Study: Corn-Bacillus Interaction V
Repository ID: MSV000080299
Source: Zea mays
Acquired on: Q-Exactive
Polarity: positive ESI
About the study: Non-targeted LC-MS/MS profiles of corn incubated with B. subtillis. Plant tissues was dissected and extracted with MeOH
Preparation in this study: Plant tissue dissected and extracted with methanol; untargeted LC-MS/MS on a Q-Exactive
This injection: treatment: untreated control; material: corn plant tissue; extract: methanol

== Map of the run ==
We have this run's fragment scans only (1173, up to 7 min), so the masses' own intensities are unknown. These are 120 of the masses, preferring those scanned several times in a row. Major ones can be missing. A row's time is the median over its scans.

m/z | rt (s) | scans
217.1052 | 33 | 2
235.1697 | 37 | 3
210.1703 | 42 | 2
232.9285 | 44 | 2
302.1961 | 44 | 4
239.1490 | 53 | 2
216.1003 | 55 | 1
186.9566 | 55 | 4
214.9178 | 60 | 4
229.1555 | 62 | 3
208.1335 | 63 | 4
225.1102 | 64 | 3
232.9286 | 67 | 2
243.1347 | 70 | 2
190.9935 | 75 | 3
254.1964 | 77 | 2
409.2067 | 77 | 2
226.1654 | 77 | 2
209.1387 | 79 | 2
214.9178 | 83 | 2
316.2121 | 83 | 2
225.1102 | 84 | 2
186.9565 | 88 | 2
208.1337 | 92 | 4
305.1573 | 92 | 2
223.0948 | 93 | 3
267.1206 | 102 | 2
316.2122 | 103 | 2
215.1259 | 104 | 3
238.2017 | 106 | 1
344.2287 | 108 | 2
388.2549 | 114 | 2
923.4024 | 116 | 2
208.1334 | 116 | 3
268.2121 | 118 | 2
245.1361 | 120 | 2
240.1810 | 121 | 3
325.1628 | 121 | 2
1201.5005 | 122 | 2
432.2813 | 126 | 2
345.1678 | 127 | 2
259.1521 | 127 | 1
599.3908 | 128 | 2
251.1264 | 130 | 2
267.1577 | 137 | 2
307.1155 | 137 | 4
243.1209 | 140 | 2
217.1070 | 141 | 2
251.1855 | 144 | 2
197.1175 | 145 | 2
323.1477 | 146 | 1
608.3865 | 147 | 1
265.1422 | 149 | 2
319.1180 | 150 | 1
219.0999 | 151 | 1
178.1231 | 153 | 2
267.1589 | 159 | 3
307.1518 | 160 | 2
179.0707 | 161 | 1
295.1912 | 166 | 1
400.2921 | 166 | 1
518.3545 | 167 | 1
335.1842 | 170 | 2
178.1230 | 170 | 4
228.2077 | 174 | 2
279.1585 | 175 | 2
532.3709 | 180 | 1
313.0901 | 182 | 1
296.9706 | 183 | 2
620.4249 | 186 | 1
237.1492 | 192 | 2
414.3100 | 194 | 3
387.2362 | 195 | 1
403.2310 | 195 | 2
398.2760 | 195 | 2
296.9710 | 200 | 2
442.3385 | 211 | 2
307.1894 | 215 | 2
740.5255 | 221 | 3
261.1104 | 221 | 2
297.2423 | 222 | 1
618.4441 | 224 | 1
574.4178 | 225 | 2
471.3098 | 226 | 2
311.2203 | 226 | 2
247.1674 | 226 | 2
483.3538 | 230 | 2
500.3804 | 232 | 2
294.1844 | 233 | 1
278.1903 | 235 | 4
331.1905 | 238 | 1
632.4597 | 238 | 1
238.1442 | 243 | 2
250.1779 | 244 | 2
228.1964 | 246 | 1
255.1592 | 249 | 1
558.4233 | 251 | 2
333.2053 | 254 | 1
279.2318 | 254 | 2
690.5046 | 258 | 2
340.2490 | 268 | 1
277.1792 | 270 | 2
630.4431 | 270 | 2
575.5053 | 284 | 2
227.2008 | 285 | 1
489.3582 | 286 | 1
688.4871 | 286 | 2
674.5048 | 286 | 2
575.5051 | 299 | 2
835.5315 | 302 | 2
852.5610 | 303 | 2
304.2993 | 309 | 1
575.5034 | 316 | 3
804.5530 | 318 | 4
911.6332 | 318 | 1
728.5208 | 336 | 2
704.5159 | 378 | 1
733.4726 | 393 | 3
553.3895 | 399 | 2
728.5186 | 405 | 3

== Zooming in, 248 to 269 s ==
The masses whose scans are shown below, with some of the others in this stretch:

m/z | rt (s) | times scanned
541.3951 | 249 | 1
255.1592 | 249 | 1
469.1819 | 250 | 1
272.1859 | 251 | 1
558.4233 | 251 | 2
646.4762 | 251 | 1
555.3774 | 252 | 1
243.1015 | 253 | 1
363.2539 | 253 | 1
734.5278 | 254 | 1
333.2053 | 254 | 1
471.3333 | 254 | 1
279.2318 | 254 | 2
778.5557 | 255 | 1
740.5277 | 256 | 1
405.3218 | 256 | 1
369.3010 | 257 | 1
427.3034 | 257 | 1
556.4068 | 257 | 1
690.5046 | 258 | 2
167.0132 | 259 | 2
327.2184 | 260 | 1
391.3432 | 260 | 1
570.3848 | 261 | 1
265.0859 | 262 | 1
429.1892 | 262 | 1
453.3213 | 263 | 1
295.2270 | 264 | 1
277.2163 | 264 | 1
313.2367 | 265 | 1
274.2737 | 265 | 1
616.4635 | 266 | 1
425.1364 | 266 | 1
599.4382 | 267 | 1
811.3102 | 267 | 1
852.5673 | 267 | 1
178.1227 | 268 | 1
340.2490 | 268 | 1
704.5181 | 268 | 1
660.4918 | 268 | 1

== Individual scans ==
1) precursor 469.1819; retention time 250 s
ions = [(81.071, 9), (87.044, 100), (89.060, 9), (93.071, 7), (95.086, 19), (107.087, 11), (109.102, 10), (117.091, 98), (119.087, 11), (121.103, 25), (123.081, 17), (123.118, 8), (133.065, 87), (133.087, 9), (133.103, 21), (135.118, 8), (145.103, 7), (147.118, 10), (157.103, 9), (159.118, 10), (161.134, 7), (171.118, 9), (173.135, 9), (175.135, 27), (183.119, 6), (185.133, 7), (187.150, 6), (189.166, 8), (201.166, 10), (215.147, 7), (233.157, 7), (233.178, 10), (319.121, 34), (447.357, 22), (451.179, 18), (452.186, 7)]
Ion formula probably C24H30NaO8+. Another ion of the same compound would help confirm this.
Annotated peaks: 81.071: C6H9+; 87.044: C4H7O2+; 89.060: C4H9O2+; 93.071: C7H9+; 95.086: C7H11+; 107.087: C8H11+; 109.102: C8H13+; 117.091: C6H13O2+; 123.081: C8H11O+; 123.118: C9H15+; 133.065: C9H9O+; 185.133: C14H17+

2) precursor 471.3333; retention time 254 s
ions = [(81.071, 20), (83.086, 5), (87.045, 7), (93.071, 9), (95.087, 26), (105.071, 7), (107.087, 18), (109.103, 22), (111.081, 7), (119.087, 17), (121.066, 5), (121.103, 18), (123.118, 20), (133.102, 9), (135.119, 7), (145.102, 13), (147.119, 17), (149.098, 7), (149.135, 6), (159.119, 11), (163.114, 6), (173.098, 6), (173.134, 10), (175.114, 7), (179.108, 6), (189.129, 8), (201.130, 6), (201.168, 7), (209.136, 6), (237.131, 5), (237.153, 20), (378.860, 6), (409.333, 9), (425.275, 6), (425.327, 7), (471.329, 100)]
Losses from the precursor: CH2O2 to 425.327. Low-mass fragments fit 145.102 C11H13+, 133.102 C10H13+, 121.066 C8H9O+, 111.081 C7H11O+, 107.087 C8H11+, 95.087 C7H11+, 93.071 C7H9+, 87.045 C4H7O2+, 83.086 C6H11+, 81.071 C6H9+. No confident formula. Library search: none.

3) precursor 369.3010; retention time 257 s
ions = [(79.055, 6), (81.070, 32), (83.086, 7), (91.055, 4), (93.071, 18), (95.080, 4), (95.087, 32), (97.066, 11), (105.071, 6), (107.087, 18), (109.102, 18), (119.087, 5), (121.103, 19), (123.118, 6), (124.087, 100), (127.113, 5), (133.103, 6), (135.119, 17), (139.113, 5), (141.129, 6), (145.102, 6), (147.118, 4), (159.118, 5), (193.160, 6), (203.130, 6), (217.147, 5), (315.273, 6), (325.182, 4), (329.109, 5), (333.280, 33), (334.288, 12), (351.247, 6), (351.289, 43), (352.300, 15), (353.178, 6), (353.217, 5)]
The ion is C22H41O4+.
Annotated peaks: 79.055: C6H7+; 81.070: C6H9+; 83.086: C6H11+; 91.055: C7H7+; 93.071: C7H9+; 95.087: C7H11+; 97.066: C6H9O+; 105.071: C8H9+; 109.102: C8H13+; 123.118: C9H15+; 139.113: C9H15O+; 145.102: C11H13+; 159.118: C12H15+; 333.280: C22H37O2+ (loss of 2 H2O); 334.288: C22H38O2+•; 351.289: C22H39O3+ (loss of H2O)

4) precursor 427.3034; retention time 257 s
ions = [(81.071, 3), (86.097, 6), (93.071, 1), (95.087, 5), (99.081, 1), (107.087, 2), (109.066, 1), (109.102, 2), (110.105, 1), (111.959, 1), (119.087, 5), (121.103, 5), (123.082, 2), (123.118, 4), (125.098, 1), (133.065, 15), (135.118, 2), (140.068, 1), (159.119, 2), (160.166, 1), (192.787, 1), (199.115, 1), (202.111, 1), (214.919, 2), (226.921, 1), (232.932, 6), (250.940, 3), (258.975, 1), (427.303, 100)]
Low-mass fragments fit 123.118 C9H15+, 109.066 C7H9O+, 107.087 C8H11+, 99.081 C6H11O+, 95.087 C7H11+, 93.071 C7H9+, 86.097 C5H12N+, 81.071 C6H9+. Often a marker: 86.097 (leucine or isoleucine immonium); isomers are possible. No confident formula. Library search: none.

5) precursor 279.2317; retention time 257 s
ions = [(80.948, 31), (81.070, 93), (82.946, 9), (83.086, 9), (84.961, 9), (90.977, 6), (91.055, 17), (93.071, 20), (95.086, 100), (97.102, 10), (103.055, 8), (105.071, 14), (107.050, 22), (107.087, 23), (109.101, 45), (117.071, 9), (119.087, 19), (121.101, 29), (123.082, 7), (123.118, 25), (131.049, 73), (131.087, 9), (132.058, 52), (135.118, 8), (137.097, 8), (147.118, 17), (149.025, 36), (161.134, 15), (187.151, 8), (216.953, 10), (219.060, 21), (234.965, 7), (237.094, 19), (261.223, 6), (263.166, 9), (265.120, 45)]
The ion is C18H31O2+.

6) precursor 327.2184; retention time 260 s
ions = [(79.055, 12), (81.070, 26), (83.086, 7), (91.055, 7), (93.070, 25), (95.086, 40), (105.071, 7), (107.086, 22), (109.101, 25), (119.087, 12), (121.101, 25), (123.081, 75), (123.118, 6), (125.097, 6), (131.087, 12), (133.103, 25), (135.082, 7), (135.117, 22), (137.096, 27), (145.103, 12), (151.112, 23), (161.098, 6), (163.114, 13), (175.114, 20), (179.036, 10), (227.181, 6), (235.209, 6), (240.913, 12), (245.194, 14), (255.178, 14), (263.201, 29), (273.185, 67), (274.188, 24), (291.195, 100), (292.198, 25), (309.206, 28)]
C18H31O5+; most likely C18H30O5 as [M+H]+. No structure assigned.
Annotated peaks: 79.055: C6H7+; 81.070: C6H9+; 83.086: C6H11+; 91.055: C7H7+; 93.070: C7H9+; 95.086: C7H11+; 105.071: C8H9+; 107.086: C8H11+; 109.101: C8H13+; 119.087: C9H11+; 121.101: C9H13+; 123.081: C8H11O+; 123.118: C9H15+; 125.097: C8H13O+; 135.117: C10H15+; 137.096: C9H13O+; 151.112: C10H15O+; 263.201: C17H27O2+ (loss of CH2O2 + H2O); 273.185: C18H25O2+ (loss of 3 H2O); 291.195: C18H27O3+ (loss of 2 H2O); 309.206: C18H29O4+ (loss of H2O)

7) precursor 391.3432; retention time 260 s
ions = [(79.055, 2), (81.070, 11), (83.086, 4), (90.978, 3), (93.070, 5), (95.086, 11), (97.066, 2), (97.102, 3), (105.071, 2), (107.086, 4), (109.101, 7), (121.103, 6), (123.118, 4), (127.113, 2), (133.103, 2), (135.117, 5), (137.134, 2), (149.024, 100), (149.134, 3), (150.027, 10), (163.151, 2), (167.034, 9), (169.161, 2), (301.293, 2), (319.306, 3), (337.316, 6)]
Low-mass fragments fit 109.101 C8H13+, 95.086 C7H11+, 81.070 C6H9+. No confident formula. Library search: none.

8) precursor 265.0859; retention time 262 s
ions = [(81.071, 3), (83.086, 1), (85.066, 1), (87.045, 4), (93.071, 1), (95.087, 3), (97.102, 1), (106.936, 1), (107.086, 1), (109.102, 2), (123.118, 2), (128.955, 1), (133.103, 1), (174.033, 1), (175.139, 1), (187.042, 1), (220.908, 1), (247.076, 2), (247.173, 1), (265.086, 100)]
Losses from the precursor: H2O to 247.076. Low-mass fragments fit 109.102 C8H13+, 107.086 C8H11+, 97.102 C7H13+, 95.087 C7H11+, 93.071 C7H9+, 87.045 C4H7O2+, 85.066 C5H9O+, 83.086 C6H11+, 81.071 C6H9+. Ranked ion formulas (unconfirmed): C17H13O3+ 0.77; C9H17N2O5S+ 0.23. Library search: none.

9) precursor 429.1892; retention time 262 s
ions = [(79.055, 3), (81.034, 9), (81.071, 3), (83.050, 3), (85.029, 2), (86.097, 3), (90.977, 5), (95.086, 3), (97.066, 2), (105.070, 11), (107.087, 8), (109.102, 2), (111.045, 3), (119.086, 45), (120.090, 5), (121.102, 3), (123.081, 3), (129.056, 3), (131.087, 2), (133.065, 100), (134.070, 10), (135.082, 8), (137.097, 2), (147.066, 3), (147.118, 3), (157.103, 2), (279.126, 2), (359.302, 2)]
Ion formula probably C24H29O7+.
Annotated peaks: 81.034: C5H5O+; 105.070: C8H9+; 107.087: C8H11+; 119.086: C9H11+; 133.065: C9H9O+

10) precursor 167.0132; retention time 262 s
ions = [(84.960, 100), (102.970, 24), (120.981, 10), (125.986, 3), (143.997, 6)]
Likely inorganic or metal-containing ion.

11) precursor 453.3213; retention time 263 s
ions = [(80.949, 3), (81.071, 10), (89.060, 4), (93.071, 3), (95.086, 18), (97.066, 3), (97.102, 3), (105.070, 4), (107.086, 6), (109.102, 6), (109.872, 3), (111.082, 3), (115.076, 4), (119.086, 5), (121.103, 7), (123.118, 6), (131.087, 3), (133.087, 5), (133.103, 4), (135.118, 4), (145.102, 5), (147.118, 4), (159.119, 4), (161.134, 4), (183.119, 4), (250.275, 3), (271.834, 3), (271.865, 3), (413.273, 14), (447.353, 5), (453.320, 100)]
Ion formula probably C26H45O6+.
Annotated peaks: 81.071: C6H9+; 93.071: C7H9+; 95.086: C7H11+; 97.066: C6H9O+; 97.102: C7H13+; 105.070: C8H9+; 107.086: C8H11+; 109.102: C8H13+; 115.076: C6H11O2+; 119.086: C9H11+; 135.118: C10H15+; 145.102: C11H13+; 453.320: precursor

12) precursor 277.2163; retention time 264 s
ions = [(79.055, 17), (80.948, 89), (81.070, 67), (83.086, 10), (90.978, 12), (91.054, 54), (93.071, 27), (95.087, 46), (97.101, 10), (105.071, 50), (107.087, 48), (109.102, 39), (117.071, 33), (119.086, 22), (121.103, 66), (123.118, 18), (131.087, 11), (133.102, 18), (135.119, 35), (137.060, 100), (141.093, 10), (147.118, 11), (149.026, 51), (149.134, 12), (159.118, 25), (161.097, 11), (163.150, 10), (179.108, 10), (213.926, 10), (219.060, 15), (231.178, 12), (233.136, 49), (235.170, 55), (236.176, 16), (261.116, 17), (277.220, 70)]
Losses from the precursor: C3H6 to 235.170. Low-mass fragments fit 159.118 C12H15+, 133.102 C10H13+, 123.118 C9H15+, 119.086 C9H11+, 105.071 C8H9+, 97.101 C7H13+, 95.087 C7H11+, 93.071 C7H9+, 91.054 C7H7+, 83.086 C6H11+, 81.070 C6H9+, 79.055 C6H7+. Often a marker: 91.054 (benzyl or tropylium); isomers are possible. No confident formula. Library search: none.

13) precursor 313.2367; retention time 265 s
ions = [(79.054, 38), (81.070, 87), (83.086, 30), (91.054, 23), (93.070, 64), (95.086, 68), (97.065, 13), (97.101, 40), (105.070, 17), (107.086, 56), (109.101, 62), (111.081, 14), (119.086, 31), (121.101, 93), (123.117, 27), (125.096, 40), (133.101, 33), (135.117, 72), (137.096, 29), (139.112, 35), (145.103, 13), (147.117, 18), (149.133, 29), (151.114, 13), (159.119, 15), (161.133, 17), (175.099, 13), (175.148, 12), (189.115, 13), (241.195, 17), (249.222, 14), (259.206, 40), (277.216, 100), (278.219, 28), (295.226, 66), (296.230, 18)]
Level 3: related to the [M+H]+ ion of 8-hydroxy-8-(3-octyloxiran-2-yl)octanoic acid, CCCCCCCCC1OC1C(O)CCCCCCC(=O)O, with -H2 (-2.0157 Da). So [M+H]+ of C18H32O4. Reads as two fewer hydrogens (one more ring or double bond). The formula is firmer than the structure.
Annotated peaks: 79.054: C6H7+; 81.070: C6H9+; 83.086: C6H11+; 91.054: C7H7+; 93.070: C7H9+; 95.086: C7H11+; 97.065: C6H9O+; 97.101: C7H13+; 105.070: C8H9+; 107.086: C8H11+; 109.101: C8H13+; 111.081: C7H11O+; 119.086: C9H11+; 121.101: C9H13+; 123.117: C9H15+; 133.101: C10H13+; 135.117: C10H15+; 137.096: C9H13O+; 139.112: C9H15O+; 147.117: C11H15+; 149.133: C11H17+; 161.133: C12H17+; 241.195: C18H25+; 249.222: C17H29O+ (loss of CH2O2 + H2O); 259.206: C18H27O+ (loss of 3 H2O); 277.216: C18H29O2+ (loss of 2 H2O)

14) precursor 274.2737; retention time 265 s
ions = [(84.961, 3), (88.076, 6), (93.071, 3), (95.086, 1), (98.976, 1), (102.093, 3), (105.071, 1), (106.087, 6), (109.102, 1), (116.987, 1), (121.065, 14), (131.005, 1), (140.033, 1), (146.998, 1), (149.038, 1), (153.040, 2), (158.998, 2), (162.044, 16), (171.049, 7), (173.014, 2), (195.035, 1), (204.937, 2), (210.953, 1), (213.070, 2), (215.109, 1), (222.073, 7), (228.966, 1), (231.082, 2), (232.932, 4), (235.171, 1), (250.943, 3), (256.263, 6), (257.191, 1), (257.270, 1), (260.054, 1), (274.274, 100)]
Ion formula probably C16H36NO2+. This scan alone may not settle the call.

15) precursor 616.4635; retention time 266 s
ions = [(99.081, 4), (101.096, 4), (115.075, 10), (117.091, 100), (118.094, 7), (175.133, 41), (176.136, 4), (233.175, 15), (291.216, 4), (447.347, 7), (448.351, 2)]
[M+NH4]+ of C30H62O11: PPG (10), CC(O)COC(C)COC(C)COC(C)COC(C)COC(C)COC(C)COC(C)COC(C)COC(C)CO, or an isomer much like it.
Chance of each structure for C30H62O11 [M+NH4]+: PPG (10), CC(O)COC(C)COC(C)COC(C)COC(C)COC(C)COC(C)COC(C)COC(C)COC(C)CO (0.48); CC(O)COC(C)COC(C)COC(C)COC(C)COCC(C)OCC(C)OCC(C)OCC(C)OCC(C)O (0.10); none of these (0.42)
Annotated peaks: 99.081: C6H11O+; 101.096: C6H13O+; 115.075: C6H11O2+; 117.091: C6H13O2+; 175.133: C9H19O3+; 233.175: C12H25O4+

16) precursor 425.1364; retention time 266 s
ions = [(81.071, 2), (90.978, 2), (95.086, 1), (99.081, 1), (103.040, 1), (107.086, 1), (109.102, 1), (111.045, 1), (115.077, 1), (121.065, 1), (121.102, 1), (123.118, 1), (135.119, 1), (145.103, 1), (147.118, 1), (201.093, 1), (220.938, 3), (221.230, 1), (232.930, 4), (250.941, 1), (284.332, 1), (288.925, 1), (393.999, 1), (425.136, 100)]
Low-mass fragments fit 147.118 C11H15+, 123.118 C9H15+, 121.102 C9H13+, 121.065 C8H9O+, 115.077 C6H11O2+, 111.045 C6H7O2+, 109.102 C8H13+, 107.086 C8H11+, 103.040 C4H7O3+, 99.081 C6H11O+, 95.086 C7H11+, 81.071 C6H9+. No confident formula. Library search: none.

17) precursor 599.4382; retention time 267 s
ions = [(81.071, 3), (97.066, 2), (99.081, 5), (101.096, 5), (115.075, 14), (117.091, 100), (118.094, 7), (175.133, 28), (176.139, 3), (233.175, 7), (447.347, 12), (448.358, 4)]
Appears at about the same time as scan 15, and together they fit one molecule, C30H62O11, as [M+NH4]+ there and [M+H]+ here. [M+H]+ of C30H62O11; best candidate, uncertain: PPG (10), CC(O)COC(C)COC(C)COC(C)COC(C)COC(C)COC(C)COC(C)COC(C)COC(C)CO. Likely class: Organooxygen compounds.
Chance of each structure for C30H62O11 [M+H]+: PPG (10), CC(O)COC(C)COC(C)COC(C)COC(C)COC(C)COC(C)COC(C)COC(C)COC(C)CO (0.51); CC(O)COC(C)COC(C)COC(C)COC(C)COCC(C)OCC(C)OCC(C)OCC(C)OCC(C)O (0.09); none of these (0.40)
Annotated peaks: 99.081: C6H11O+; 101.096: C6H13O+; 115.075: C6H11O2+; 117.091: C6H13O2+; 175.133: C9H19O3+; 233.175: C12H25O4+

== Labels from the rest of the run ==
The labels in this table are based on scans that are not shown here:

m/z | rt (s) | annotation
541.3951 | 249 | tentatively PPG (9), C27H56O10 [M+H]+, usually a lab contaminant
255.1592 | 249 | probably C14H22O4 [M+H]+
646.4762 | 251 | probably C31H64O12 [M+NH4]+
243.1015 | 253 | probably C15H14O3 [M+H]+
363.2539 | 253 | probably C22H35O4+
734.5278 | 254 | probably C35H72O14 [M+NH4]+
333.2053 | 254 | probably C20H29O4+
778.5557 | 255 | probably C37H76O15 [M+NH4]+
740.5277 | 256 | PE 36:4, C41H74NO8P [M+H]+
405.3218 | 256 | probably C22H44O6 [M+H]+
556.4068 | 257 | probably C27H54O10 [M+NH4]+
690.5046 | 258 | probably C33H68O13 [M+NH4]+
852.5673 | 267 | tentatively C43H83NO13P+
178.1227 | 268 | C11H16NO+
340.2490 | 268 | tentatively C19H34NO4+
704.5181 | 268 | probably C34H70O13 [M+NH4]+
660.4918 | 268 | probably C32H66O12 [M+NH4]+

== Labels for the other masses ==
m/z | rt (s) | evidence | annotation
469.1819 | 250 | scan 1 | tentatively C24H30NaO8+
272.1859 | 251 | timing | probably [M+NH4]+ of the molecule that gives 255.1592 (C14H22O4)
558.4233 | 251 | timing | probably [M+NH4]+ of the molecule that gives 541.3951 (tentatively PPG (9)), usually a lab contaminant
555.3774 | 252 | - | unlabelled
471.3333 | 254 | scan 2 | unlabelled
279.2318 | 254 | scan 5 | probably C18H31O2+
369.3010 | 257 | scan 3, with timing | probably [M+H-2H2O]+ of the molecule that gives 405.3218 (C22H44O6)
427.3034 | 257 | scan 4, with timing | probably [M+Na]+ of the molecule that gives 405.3218 (C22H44O6)
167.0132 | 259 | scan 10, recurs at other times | probably an inorganic or metal-containing ion (perhaps background, or a peak's tail)
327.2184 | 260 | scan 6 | probably C18H30O5 [M+H]+
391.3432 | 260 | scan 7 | unlabelled
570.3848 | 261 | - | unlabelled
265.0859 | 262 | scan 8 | unlabelled
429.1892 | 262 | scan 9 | tentatively C24H29O7+
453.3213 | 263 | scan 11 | tentatively C26H45O6+
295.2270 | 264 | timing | probably [M+H-H2O]+ of the molecule that gives 313.2367 (C18H32O4)
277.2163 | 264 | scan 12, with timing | probably [M+H-2H2O]+ of the molecule that gives 313.2367 (C18H32O4)
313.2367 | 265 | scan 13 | probably C18H32O4 [M+H]+
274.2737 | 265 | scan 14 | tentatively C16H36NO2+
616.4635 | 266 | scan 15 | PPG (10) or an isomer, C30H62O11 [M+NH4]+, usually a lab contaminant
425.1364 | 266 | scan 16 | unlabelled
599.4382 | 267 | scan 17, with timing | probably [M+H]+ of the molecule that gives 616.4635 (PPG (10) or an isomer), usually a lab contaminant
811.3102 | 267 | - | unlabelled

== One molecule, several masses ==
- At 249 s, 2 masses probably come from one molecule, tentatively PPG (9) (C27H56O10), usually a lab contaminant: 541.3951 [M+H]+ and 558.4233 [M+NH4]+.
- At 249 s, 2 masses probably come from one molecule, C14H22O4: 255.1592 [M+H]+ and 272.1859 [M+NH4]+.
- At 256 s, 3 masses probably come from one molecule, C22H44O6: 405.3218 [M+H]+, 427.3034 [M+Na]+ and 369.3010 [M+H-2H2O]+.
- At 265 s, 3 masses probably come from one molecule, C18H32O4: 313.2367 [M+H]+, 295.2270 [M+H-H2O]+ and 277.2163 [M+H-2H2O]+.
- At 266 s, 2 masses probably come from one molecule, PPG (10) or an isomer (C30H62O11), usually a lab contaminant: 616.4635 [M+NH4]+ and 599.4382 [M+H]+.